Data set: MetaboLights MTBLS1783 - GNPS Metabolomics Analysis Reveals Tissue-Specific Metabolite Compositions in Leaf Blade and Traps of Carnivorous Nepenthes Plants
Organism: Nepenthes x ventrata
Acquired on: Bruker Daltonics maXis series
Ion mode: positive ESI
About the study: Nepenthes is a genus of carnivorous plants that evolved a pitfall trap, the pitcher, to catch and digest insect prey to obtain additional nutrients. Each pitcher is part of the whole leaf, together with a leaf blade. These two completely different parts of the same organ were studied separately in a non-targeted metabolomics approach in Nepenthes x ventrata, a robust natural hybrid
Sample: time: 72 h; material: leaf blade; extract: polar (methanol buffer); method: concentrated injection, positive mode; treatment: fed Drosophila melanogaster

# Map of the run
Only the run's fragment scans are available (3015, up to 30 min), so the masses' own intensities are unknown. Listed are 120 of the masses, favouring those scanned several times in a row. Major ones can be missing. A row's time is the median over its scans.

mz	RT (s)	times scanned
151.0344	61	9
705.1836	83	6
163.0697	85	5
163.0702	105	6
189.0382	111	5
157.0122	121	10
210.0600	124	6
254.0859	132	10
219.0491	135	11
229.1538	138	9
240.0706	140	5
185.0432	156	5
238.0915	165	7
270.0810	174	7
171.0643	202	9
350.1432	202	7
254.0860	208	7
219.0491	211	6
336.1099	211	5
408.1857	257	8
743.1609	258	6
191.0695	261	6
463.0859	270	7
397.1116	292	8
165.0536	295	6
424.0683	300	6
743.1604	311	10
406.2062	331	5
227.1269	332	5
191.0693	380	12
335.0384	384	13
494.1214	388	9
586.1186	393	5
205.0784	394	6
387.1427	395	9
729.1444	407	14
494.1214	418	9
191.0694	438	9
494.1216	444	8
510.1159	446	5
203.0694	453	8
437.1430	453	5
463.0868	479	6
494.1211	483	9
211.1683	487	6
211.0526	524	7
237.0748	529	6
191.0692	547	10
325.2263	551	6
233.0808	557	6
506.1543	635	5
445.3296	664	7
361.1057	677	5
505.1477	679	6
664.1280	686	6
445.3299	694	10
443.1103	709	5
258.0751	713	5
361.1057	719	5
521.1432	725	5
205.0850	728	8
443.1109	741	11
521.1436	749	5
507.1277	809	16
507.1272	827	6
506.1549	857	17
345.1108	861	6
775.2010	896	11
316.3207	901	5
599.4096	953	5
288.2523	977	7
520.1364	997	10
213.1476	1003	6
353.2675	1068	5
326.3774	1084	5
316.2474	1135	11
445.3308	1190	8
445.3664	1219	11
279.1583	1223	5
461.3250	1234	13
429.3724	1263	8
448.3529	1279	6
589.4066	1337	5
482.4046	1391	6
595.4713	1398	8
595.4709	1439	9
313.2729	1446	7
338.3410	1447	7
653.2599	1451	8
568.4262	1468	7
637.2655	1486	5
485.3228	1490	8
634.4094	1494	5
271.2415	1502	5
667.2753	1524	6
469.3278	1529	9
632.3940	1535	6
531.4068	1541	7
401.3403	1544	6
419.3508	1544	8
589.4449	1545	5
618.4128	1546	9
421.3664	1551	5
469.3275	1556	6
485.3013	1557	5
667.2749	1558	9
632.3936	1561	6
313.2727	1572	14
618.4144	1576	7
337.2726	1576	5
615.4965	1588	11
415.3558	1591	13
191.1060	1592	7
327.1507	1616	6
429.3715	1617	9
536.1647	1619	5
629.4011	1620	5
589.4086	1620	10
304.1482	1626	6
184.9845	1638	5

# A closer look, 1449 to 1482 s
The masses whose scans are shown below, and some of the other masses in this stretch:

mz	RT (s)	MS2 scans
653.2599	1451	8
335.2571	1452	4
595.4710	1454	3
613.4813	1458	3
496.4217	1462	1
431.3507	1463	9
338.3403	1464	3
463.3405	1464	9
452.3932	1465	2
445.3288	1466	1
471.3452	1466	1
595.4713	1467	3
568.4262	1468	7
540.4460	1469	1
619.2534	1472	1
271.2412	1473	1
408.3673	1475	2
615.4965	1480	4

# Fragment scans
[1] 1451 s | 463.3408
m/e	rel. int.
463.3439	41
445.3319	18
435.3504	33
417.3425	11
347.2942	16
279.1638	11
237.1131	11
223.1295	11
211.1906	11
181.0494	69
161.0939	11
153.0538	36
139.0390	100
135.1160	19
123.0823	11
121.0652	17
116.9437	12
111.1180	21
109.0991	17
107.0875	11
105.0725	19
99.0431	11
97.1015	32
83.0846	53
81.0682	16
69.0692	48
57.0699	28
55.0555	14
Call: Ion formula C28H47O5+; adduct and structure open.
Peak assignments: m/z 463.3439 C28H47O5+ (precursor); m/z 445.3319 C28H45O4+ loss of H2O; m/z 347.2942 C23H39O2+; m/z 181.0494 C9H9O4+; m/z 153.0538 C8H9O3+; m/z 139.0390 C7H7O3+; m/z 135.1160 C10H15+; m/z 121.0652 C8H9O+; m/z 99.0431 C5H7O2+; m/z 97.1015 C7H13+; m/z 83.0846 C6H11+; m/z 69.0692 C5H9+; m/z 57.0699 C4H9+

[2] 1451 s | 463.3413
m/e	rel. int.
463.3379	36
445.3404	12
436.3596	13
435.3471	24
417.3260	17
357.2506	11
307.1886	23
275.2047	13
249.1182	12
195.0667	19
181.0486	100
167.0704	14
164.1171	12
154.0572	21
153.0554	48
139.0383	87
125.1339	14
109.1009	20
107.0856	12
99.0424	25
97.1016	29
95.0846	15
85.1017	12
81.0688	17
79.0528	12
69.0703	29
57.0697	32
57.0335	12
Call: Ion formula C28H47O5+; adduct and structure open.
Peak assignments: m/z 463.3379 C28H47O5+ (precursor); m/z 435.3471 C27H47O4+ loss of CO; m/z 307.1886 C18H27O4+; m/z 181.0486 C9H9O4+; m/z 167.0704 C9H11O3+; m/z 139.0383 C7H7O3+; m/z 109.1009 C8H13+; m/z 107.0856 C8H11+; m/z 97.1016 C7H13+; m/z 95.0846 C7H11+; m/z 85.1017 C6H13+; m/z 81.0688 C6H9+; m/z 69.0703 C5H9+; m/z 57.0697 C4H9+; m/z 57.0335 C3H5O+

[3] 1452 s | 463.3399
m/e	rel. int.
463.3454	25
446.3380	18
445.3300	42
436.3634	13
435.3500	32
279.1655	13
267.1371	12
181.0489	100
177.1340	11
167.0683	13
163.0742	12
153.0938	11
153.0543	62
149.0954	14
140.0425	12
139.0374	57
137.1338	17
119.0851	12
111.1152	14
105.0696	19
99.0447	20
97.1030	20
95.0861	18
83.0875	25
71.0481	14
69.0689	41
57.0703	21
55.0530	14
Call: Ion formula C28H47O5+; adduct and structure open.
Peak assignments: m/z 463.3454 C28H47O5+ (precursor); m/z 446.3380 C28H46O4+•; m/z 445.3300 C28H45O4+ loss of H2O; m/z 181.0489 C9H9O4+; m/z 163.0742 C10H11O2+; m/z 153.0543 C8H9O3+; m/z 149.0954 C10H13O+; m/z 119.0851 C9H11+; m/z 105.0696 C8H9+; m/z 99.0447 C5H7O2+; m/z 95.0861 C7H11+; m/z 71.0481 C4H7O+; m/z 69.0689 C5H9+; m/z 57.0703 C4H9+

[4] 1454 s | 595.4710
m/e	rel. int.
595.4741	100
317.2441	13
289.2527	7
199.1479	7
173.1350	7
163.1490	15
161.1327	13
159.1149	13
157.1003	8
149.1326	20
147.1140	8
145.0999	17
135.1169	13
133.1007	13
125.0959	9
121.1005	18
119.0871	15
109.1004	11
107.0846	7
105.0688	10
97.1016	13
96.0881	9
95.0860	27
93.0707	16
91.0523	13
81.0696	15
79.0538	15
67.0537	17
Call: Ion formula probably C39H63O4+.
Peak assignments: m/z 595.4741 C39H63O4+ (precursor); m/z 289.2527 C20H33O+; m/z 199.1479 C15H19+; m/z 161.1327 C12H17+; m/z 157.1003 C12H13+; m/z 149.1326 C11H17+; m/z 145.0999 C11H13+; m/z 135.1169 C10H15+; m/z 133.1007 C10H13+; m/z 125.0959 C8H13O+; m/z 121.1005 C9H13+; m/z 109.1004 C8H13+; m/z 107.0846 C8H11+; m/z 105.0688 C8H9+; m/z 97.1016 C7H13+; m/z 95.0860 C7H11+; m/z 81.0696 C6H9+; m/z 79.0538 C6H7+; m/z 67.0537 C5H7+

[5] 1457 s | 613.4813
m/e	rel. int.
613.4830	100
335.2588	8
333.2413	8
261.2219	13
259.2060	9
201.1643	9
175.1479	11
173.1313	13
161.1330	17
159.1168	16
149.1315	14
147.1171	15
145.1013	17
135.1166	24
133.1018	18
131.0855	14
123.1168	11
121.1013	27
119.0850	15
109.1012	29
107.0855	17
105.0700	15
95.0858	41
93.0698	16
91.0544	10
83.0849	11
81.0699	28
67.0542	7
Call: Ion C39H65O5+, likely [M+H]+ of C39H64O5; structure open. Likely class: Glycerolipids.
Peak assignments: m/z 613.4830 C39H65O5+ (precursor); m/z 333.2413 C21H33O3+; m/z 259.2060 C18H27O+; m/z 201.1643 C15H21+; m/z 175.1479 C13H19+; m/z 173.1313 C13H17+; m/z 161.1330 C12H17+; m/z 159.1168 C12H15+; m/z 149.1315 C11H17+; m/z 147.1171 C11H15+; m/z 145.1013 C11H13+; m/z 135.1166 C10H15+; m/z 133.1018 C10H13+; m/z 131.0855 C10H11+; m/z 123.1168 C9H15+; m/z 121.1013 C9H13+; m/z 119.0850 C9H11+; m/z 109.1012 C8H13+; m/z 107.0855 C8H11+; m/z 105.0700 C8H9+; m/z 95.0858 C7H11+; m/z 93.0698 C7H9+; m/z 91.0544 C7H7+; m/z 83.0849 C6H11+; m/z 81.0699 C6H9+; m/z 67.0542 C5H7+

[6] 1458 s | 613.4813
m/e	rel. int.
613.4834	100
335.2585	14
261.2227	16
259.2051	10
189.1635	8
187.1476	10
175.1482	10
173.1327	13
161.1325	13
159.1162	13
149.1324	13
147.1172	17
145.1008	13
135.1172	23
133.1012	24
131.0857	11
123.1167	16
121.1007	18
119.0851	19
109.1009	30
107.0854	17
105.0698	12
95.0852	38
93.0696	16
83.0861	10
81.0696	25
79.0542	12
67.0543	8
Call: Ion C39H65O5+, likely [M+H]+ of C39H64O5; structure open. Likely class: Glycerolipids.
Peak assignments: m/z 613.4834 C39H65O5+ (precursor); m/z 335.2585 C21H35O3+; m/z 259.2051 C18H27O+; m/z 189.1635 C14H21+; m/z 187.1476 C14H19+; m/z 175.1482 C13H19+; m/z 173.1327 C13H17+; m/z 161.1325 C12H17+; m/z 159.1162 C12H15+; m/z 149.1324 C11H17+; m/z 147.1172 C11H15+; m/z 145.1008 C11H13+; m/z 135.1172 C10H15+; m/z 133.1012 C10H13+; m/z 131.0857 C10H11+; m/z 123.1167 C9H15+; m/z 121.1007 C9H13+; m/z 119.0851 C9H11+; m/z 109.1009 C8H13+; m/z 107.0854 C8H11+; m/z 105.0698 C8H9+; m/z 95.0852 C7H11+; m/z 93.0696 C7H9+; m/z 83.0861 C6H11+; m/z 81.0696 C6H9+; m/z 79.0542 C6H7+; m/z 67.0543 C5H7+

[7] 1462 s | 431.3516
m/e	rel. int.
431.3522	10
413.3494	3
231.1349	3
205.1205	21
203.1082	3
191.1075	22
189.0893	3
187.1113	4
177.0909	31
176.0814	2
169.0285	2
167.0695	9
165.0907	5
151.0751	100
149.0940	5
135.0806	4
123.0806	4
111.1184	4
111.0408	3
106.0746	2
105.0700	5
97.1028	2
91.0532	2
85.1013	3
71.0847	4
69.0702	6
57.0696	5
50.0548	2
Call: Ion formula C28H47O3+; adduct and structure open. Likely class: Prenol lipids.
Peak assignments: m/z 431.3522 C28H47O3+ (precursor); m/z 177.0909 C11H13O2+; m/z 167.0695 C9H11O3+; m/z 165.0907 C10H13O2+; m/z 151.0751 C9H11O2+; m/z 123.0806 C8H11O+; m/z 105.0700 C8H9+; m/z 69.0702 C5H9+; m/z 57.0696 C4H9+

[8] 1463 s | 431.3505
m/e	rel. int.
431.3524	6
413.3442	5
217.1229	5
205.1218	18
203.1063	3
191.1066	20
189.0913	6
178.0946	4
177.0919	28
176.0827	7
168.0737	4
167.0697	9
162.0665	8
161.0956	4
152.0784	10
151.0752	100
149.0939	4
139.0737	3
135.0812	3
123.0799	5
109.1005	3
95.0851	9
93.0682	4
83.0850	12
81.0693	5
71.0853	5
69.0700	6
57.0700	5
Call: Ion formula C28H47O3+; adduct and structure open. Likely class: Prenol lipids.
Peak assignments: m/z 431.3524 C28H47O3+ (precursor); m/z 205.1218 C13H17O2+; m/z 191.1066 C12H15O2+; m/z 189.0913 C12H13O2+; m/z 167.0697 C9H11O3+; m/z 151.0752 C9H11O2+; m/z 123.0799 C8H11O+; m/z 95.0851 C7H11+; m/z 83.0850 C6H11+; m/z 81.0693 C6H9+; m/z 71.0853 C5H11+; m/z 69.0700 C5H9+; m/z 57.0700 C4H9+

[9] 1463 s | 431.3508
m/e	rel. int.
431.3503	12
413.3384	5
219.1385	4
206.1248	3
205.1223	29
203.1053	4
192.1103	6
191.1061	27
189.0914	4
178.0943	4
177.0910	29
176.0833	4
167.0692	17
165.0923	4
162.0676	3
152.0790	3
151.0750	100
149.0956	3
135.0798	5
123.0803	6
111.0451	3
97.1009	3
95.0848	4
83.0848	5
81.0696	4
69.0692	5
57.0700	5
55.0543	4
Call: Ion formula C28H47O3+; adduct and structure open. Likely class: Prenol lipids.
Peak assignments: m/z 431.3503 C28H47O3+ (precursor); m/z 205.1223 C13H17O2+; m/z 191.1061 C12H15O2+; m/z 177.0910 C11H13O2+; m/z 167.0692 C9H11O3+; m/z 151.0750 C9H11O2+; m/z 135.0798 C9H11O+; m/z 123.0803 C8H11O+; m/z 83.0848 C6H11+; m/z 69.0692 C5H9+; m/z 57.0700 C4H9+

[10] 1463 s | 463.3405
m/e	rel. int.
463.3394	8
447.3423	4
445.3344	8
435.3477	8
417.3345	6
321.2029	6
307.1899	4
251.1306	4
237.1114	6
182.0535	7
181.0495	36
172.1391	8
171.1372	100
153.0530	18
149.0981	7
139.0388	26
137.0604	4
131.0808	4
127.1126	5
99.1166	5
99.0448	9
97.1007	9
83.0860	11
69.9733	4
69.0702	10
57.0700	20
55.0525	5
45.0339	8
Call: Ion formula probably C28H47O5+.
Peak assignments: m/z 463.3394 C28H47O5+ (precursor); m/z 435.3477 C27H47O4+ loss of CO; m/z 417.3345 C27H45O3+ loss of CH2O2; m/z 307.1899 C18H27O4+; m/z 237.1114 C13H17O4+; m/z 181.0495 C9H9O4+; m/z 171.1372 C10H19O2+; m/z 139.0388 C7H7O3+; m/z 137.0604 C8H9O2+; m/z 99.1166 C7H15+; m/z 99.0448 C5H7O2+; m/z 97.1007 C7H13+; m/z 83.0860 C6H11+; m/z 69.0702 C5H9+; m/z 57.0700 C4H9+; m/z 45.0339 C2H5O+

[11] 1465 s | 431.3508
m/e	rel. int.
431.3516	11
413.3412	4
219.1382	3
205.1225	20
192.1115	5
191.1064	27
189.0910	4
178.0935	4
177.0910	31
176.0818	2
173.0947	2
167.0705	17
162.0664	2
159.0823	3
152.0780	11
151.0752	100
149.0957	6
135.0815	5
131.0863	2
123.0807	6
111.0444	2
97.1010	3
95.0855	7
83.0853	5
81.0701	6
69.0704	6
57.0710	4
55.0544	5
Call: Ion formula probably C28H47O3+. Likely class: Prenol lipids.
Peak assignments: m/z 431.3516 C28H47O3+ (precursor); m/z 413.3412 C28H45O2+ loss of H2O; m/z 205.1225 C13H17O2+; m/z 191.1064 C12H15O2+; m/z 189.0910 C12H13O2+; m/z 177.0910 C11H13O2+; m/z 167.0705 C9H11O3+; m/z 151.0752 C9H11O2+; m/z 149.0957 C10H13O+; m/z 123.0807 C8H11O+; m/z 95.0855 C7H11+; m/z 83.0853 C6H11+; m/z 81.0701 C6H9+; m/z 69.0704 C5H9+; m/z 55.0544 C4H7+

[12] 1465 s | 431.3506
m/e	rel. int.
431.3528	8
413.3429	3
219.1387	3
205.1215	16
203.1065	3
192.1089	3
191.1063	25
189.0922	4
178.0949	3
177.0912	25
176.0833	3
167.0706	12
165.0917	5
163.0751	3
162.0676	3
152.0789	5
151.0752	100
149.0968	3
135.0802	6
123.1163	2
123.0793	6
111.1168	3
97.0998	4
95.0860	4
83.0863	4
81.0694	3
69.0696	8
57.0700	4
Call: Ion formula C28H47O3+; adduct and structure open. Likely class: Prenol lipids.
Peak assignments: m/z 431.3528 C28H47O3+ (precursor); m/z 205.1215 C13H17O2+; m/z 191.1063 C12H15O2+; m/z 177.0912 C11H13O2+; m/z 167.0706 C9H11O3+; m/z 151.0752 C9H11O2+; m/z 135.0802 C9H11O+; m/z 123.0793 C8H11O+; m/z 95.0860 C7H11+; m/z 69.0696 C5H9+

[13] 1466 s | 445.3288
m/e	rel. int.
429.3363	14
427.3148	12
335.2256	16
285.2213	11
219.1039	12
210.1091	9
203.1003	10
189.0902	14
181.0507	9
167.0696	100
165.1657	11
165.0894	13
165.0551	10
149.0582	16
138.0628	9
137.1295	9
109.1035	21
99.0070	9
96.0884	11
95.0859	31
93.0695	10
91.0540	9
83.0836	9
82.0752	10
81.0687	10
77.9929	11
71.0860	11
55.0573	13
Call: Ion formula probably C28H45O4+.
Peak assignments: m/z 285.2213 C20H29O+; m/z 189.0902 C12H13O2+; m/z 167.0696 C9H11O3+; m/z 165.0551 C9H9O3+; m/z 99.0070 C4H3O3+; m/z 95.0859 C7H11+; m/z 93.0695 C7H9+; m/z 91.0540 C7H7+; m/z 71.0860 C5H11+

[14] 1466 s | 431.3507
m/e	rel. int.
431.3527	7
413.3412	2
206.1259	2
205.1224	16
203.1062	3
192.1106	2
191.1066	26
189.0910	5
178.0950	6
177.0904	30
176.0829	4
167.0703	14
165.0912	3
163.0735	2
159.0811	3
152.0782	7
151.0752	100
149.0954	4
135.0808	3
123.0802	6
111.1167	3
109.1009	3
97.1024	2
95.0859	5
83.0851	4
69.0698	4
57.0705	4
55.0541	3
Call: Ion formula C28H47O3+; adduct and structure open. Likely class: Prenol lipids.
Peak assignments: m/z 431.3527 C28H47O3+ (precursor); m/z 205.1224 C13H17O2+; m/z 191.1066 C12H15O2+; m/z 189.0910 C12H13O2+; m/z 177.0904 C11H13O2+; m/z 167.0703 C9H11O3+; m/z 151.0752 C9H11O2+; m/z 123.0802 C8H11O+; m/z 95.0859 C7H11+; m/z 83.0851 C6H11+

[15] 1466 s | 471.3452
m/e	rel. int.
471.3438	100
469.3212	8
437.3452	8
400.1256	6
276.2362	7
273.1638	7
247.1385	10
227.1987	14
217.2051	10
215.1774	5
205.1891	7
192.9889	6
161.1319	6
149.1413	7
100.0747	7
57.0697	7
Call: Ion formula C30H47O4+; adduct and structure open. A better scan would help confirm this.

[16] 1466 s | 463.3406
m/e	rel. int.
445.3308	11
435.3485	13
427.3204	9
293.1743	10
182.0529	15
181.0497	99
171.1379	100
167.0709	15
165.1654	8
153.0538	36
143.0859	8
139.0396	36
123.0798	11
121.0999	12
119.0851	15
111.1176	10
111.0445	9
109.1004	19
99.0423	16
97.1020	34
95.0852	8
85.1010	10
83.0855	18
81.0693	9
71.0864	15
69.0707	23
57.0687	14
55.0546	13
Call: Ion formula C28H47O5+; adduct and structure open.
Peak assignments: m/z 445.3308 C28H45O4+ loss of H2O; m/z 427.3204 C28H43O3+ loss of 2 H2O; m/z 293.1743 C17H25O4+; m/z 181.0497 C9H9O4+; m/z 171.1379 C10H19O2+; m/z 167.0709 C9H11O3+; m/z 153.0538 C8H9O3+; m/z 143.0859 C11H11+; m/z 139.0396 C7H7O3+; m/z 123.0798 C8H11O+; m/z 119.0851 C9H11+; m/z 111.0445 C6H7O2+; m/z 109.1004 C8H13+; m/z 95.0852 C7H11+; m/z 85.1010 C6H13+; m/z 83.0855 C6H11+; m/z 81.0693 C6H9+; m/z 55.0546 C4H7+

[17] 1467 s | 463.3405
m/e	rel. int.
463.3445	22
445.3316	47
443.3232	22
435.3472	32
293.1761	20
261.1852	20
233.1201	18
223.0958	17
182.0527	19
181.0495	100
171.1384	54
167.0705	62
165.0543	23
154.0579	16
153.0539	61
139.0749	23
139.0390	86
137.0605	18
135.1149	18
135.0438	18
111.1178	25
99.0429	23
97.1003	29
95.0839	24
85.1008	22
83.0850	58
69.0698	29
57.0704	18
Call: Ion formula C28H47O5+; adduct and structure open.
Peak assignments: m/z 463.3445 C28H47O5+ (precursor); m/z 445.3316 C28H45O4+ loss of H2O; m/z 435.3472 C27H47O4+ loss of CO; m/z 261.1852 C17H25O2+; m/z 223.0958 C12H15O4+; m/z 181.0495 C9H9O4+; m/z 171.1384 C10H19O2+; m/z 167.0705 C9H11O3+; m/z 165.0543 C9H9O3+; m/z 153.0539 C8H9O3+; m/z 139.0749 C8H11O2+; m/z 139.0390 C7H7O3+; m/z 135.0438 C8H7O2+; m/z 99.0429 C5H7O2+; m/z 97.1003 C7H13+; m/z 85.1008 C6H13+; m/z 83.0850 C6H11+; m/z 69.0698 C5H9+; m/z 57.0704 C4H9+

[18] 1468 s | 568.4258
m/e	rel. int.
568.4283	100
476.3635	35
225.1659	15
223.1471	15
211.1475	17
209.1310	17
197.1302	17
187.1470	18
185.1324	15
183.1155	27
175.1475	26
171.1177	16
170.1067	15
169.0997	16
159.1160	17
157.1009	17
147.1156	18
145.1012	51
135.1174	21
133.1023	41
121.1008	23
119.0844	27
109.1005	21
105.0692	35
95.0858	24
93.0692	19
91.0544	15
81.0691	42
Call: By mass alone: 159.1160 C12H15+, 157.1009 C12H13+, 145.1012 C11H13+, 121.1008 C9H13+, 109.1005 C8H13+, 105.0692 C8H9+, 95.0858 C7H11+, 93.0692 C7H9+, 91.0544 C7H7+, 81.0691 C6H9+. Commonly read as 91.0544 (benzyl or tropylium), though other structures fit.

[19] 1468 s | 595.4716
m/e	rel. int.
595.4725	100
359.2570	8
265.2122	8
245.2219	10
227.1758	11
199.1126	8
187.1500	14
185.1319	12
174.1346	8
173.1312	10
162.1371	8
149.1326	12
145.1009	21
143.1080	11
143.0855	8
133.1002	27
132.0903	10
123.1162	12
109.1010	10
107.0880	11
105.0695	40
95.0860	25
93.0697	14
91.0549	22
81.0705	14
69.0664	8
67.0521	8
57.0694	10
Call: Ion formula C39H63O4+; adduct and structure open. A better scan would help confirm this.
Peak assignments: m/z 595.4725 C39H63O4+ (precursor); m/z 359.2570 C23H35O3+; m/z 185.1319 C14H17+; m/z 173.1312 C13H17+; m/z 149.1326 C11H17+; m/z 145.1009 C11H13+; m/z 143.0855 C11H11+; m/z 133.1002 C10H13+; m/z 123.1162 C9H15+; m/z 109.1010 C8H13+; m/z 105.0695 C8H9+; m/z 95.0860 C7H11+; m/z 93.0697 C7H9+; m/z 91.0549 C7H7+; m/z 81.0705 C6H9+; m/z 57.0694 C4H9+

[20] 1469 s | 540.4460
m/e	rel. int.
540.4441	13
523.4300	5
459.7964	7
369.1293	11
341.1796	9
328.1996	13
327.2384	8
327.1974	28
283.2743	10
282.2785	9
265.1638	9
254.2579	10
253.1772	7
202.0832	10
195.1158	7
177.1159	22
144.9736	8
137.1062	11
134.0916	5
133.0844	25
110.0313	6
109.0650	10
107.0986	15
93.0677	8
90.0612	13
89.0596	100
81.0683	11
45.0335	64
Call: Ion formula probably C28H62NO8+. This spectrum alone may not be enough to confirm it.
Peak assignments: m/z 540.4441 C28H62NO8+ (precursor); m/z 282.2785 C18H36NO+; m/z 265.1638 C12H25O6+; m/z 195.1158 C15H15+; m/z 109.0650 C7H9O+; m/z 45.0335 C2H5O+
Structure candidates for C28H58O8 [M+NH4]+, most likely first: CCCCCCCCCCCCCCOCCOCCOCCOCCOCCOCCOCCO, p=0.09; CCCCCCCCCCCCOCC(C)OCC(C)OCCOCCOCCOCCOCCO, p=0.03; not listed, p=0.88

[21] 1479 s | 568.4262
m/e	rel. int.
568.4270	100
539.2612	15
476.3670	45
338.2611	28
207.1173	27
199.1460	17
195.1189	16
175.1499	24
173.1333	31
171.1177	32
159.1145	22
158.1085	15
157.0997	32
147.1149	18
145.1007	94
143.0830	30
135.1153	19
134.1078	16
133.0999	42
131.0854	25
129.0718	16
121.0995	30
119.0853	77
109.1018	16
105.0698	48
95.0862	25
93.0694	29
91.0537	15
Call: By mass alone: 145.1007 C11H13+, 131.0854 C10H11+, 119.0853 C9H11+, 105.0698 C8H9+, 93.0694 C7H9+, 91.0537 C7H7+. Commonly read as 91.0537 (benzyl or tropylium), though other structures fit.

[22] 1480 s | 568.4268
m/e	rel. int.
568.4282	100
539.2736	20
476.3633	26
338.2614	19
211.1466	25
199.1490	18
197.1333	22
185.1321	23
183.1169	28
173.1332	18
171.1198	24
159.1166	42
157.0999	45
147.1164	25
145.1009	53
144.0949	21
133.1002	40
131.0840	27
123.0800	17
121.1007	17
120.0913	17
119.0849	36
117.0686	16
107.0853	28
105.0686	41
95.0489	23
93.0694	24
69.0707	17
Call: By mass alone: 159.1166 C12H15+, 147.1164 C11H15+, 145.1009 C11H13+, 133.1002 C10H13+, 123.0800 C8H11O+, 121.1007 C9H13+, 119.0849 C9H11+, 107.0853 C8H11+, 95.0489 C6H7O+, 93.0694 C7H9+.

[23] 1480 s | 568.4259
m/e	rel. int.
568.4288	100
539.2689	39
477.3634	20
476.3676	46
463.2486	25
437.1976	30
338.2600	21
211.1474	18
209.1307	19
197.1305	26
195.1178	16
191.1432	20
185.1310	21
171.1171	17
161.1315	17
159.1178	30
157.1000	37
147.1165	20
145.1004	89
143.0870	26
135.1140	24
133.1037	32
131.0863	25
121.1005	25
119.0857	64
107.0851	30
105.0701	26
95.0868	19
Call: Neutral losses: C3H9NO2 to 477.3634. By mass alone: 171.1171 C13H15+, 161.1315 C12H17+, 147.1165 C11H15+, 145.1004 C11H13+, 121.1005 C9H13+, 119.0857 C9H11+, 107.0851 C8H11+, 105.0701 C8H9+.

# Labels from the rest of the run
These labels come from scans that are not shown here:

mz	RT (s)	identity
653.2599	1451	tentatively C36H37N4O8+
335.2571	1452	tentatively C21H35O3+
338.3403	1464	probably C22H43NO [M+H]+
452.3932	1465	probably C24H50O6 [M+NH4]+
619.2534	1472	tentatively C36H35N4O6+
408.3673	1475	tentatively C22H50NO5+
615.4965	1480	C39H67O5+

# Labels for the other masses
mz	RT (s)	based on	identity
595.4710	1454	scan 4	tentatively C39H63O4+
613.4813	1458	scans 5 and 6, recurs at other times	probably C39H64O5 [M+H]+ (perhaps background, or a peak's tail)
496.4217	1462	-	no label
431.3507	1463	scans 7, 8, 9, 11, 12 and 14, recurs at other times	C28H47O3+ (perhaps background, or a peak's tail)
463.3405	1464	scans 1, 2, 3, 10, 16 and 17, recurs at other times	C28H47O5+ (perhaps background, or a peak's tail)
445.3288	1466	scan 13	tentatively C28H45O4+
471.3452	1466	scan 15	probably C30H47O4+
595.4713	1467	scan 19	probably C39H63O4+
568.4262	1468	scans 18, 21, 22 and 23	no label
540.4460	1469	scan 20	tentatively C28H62NO8+
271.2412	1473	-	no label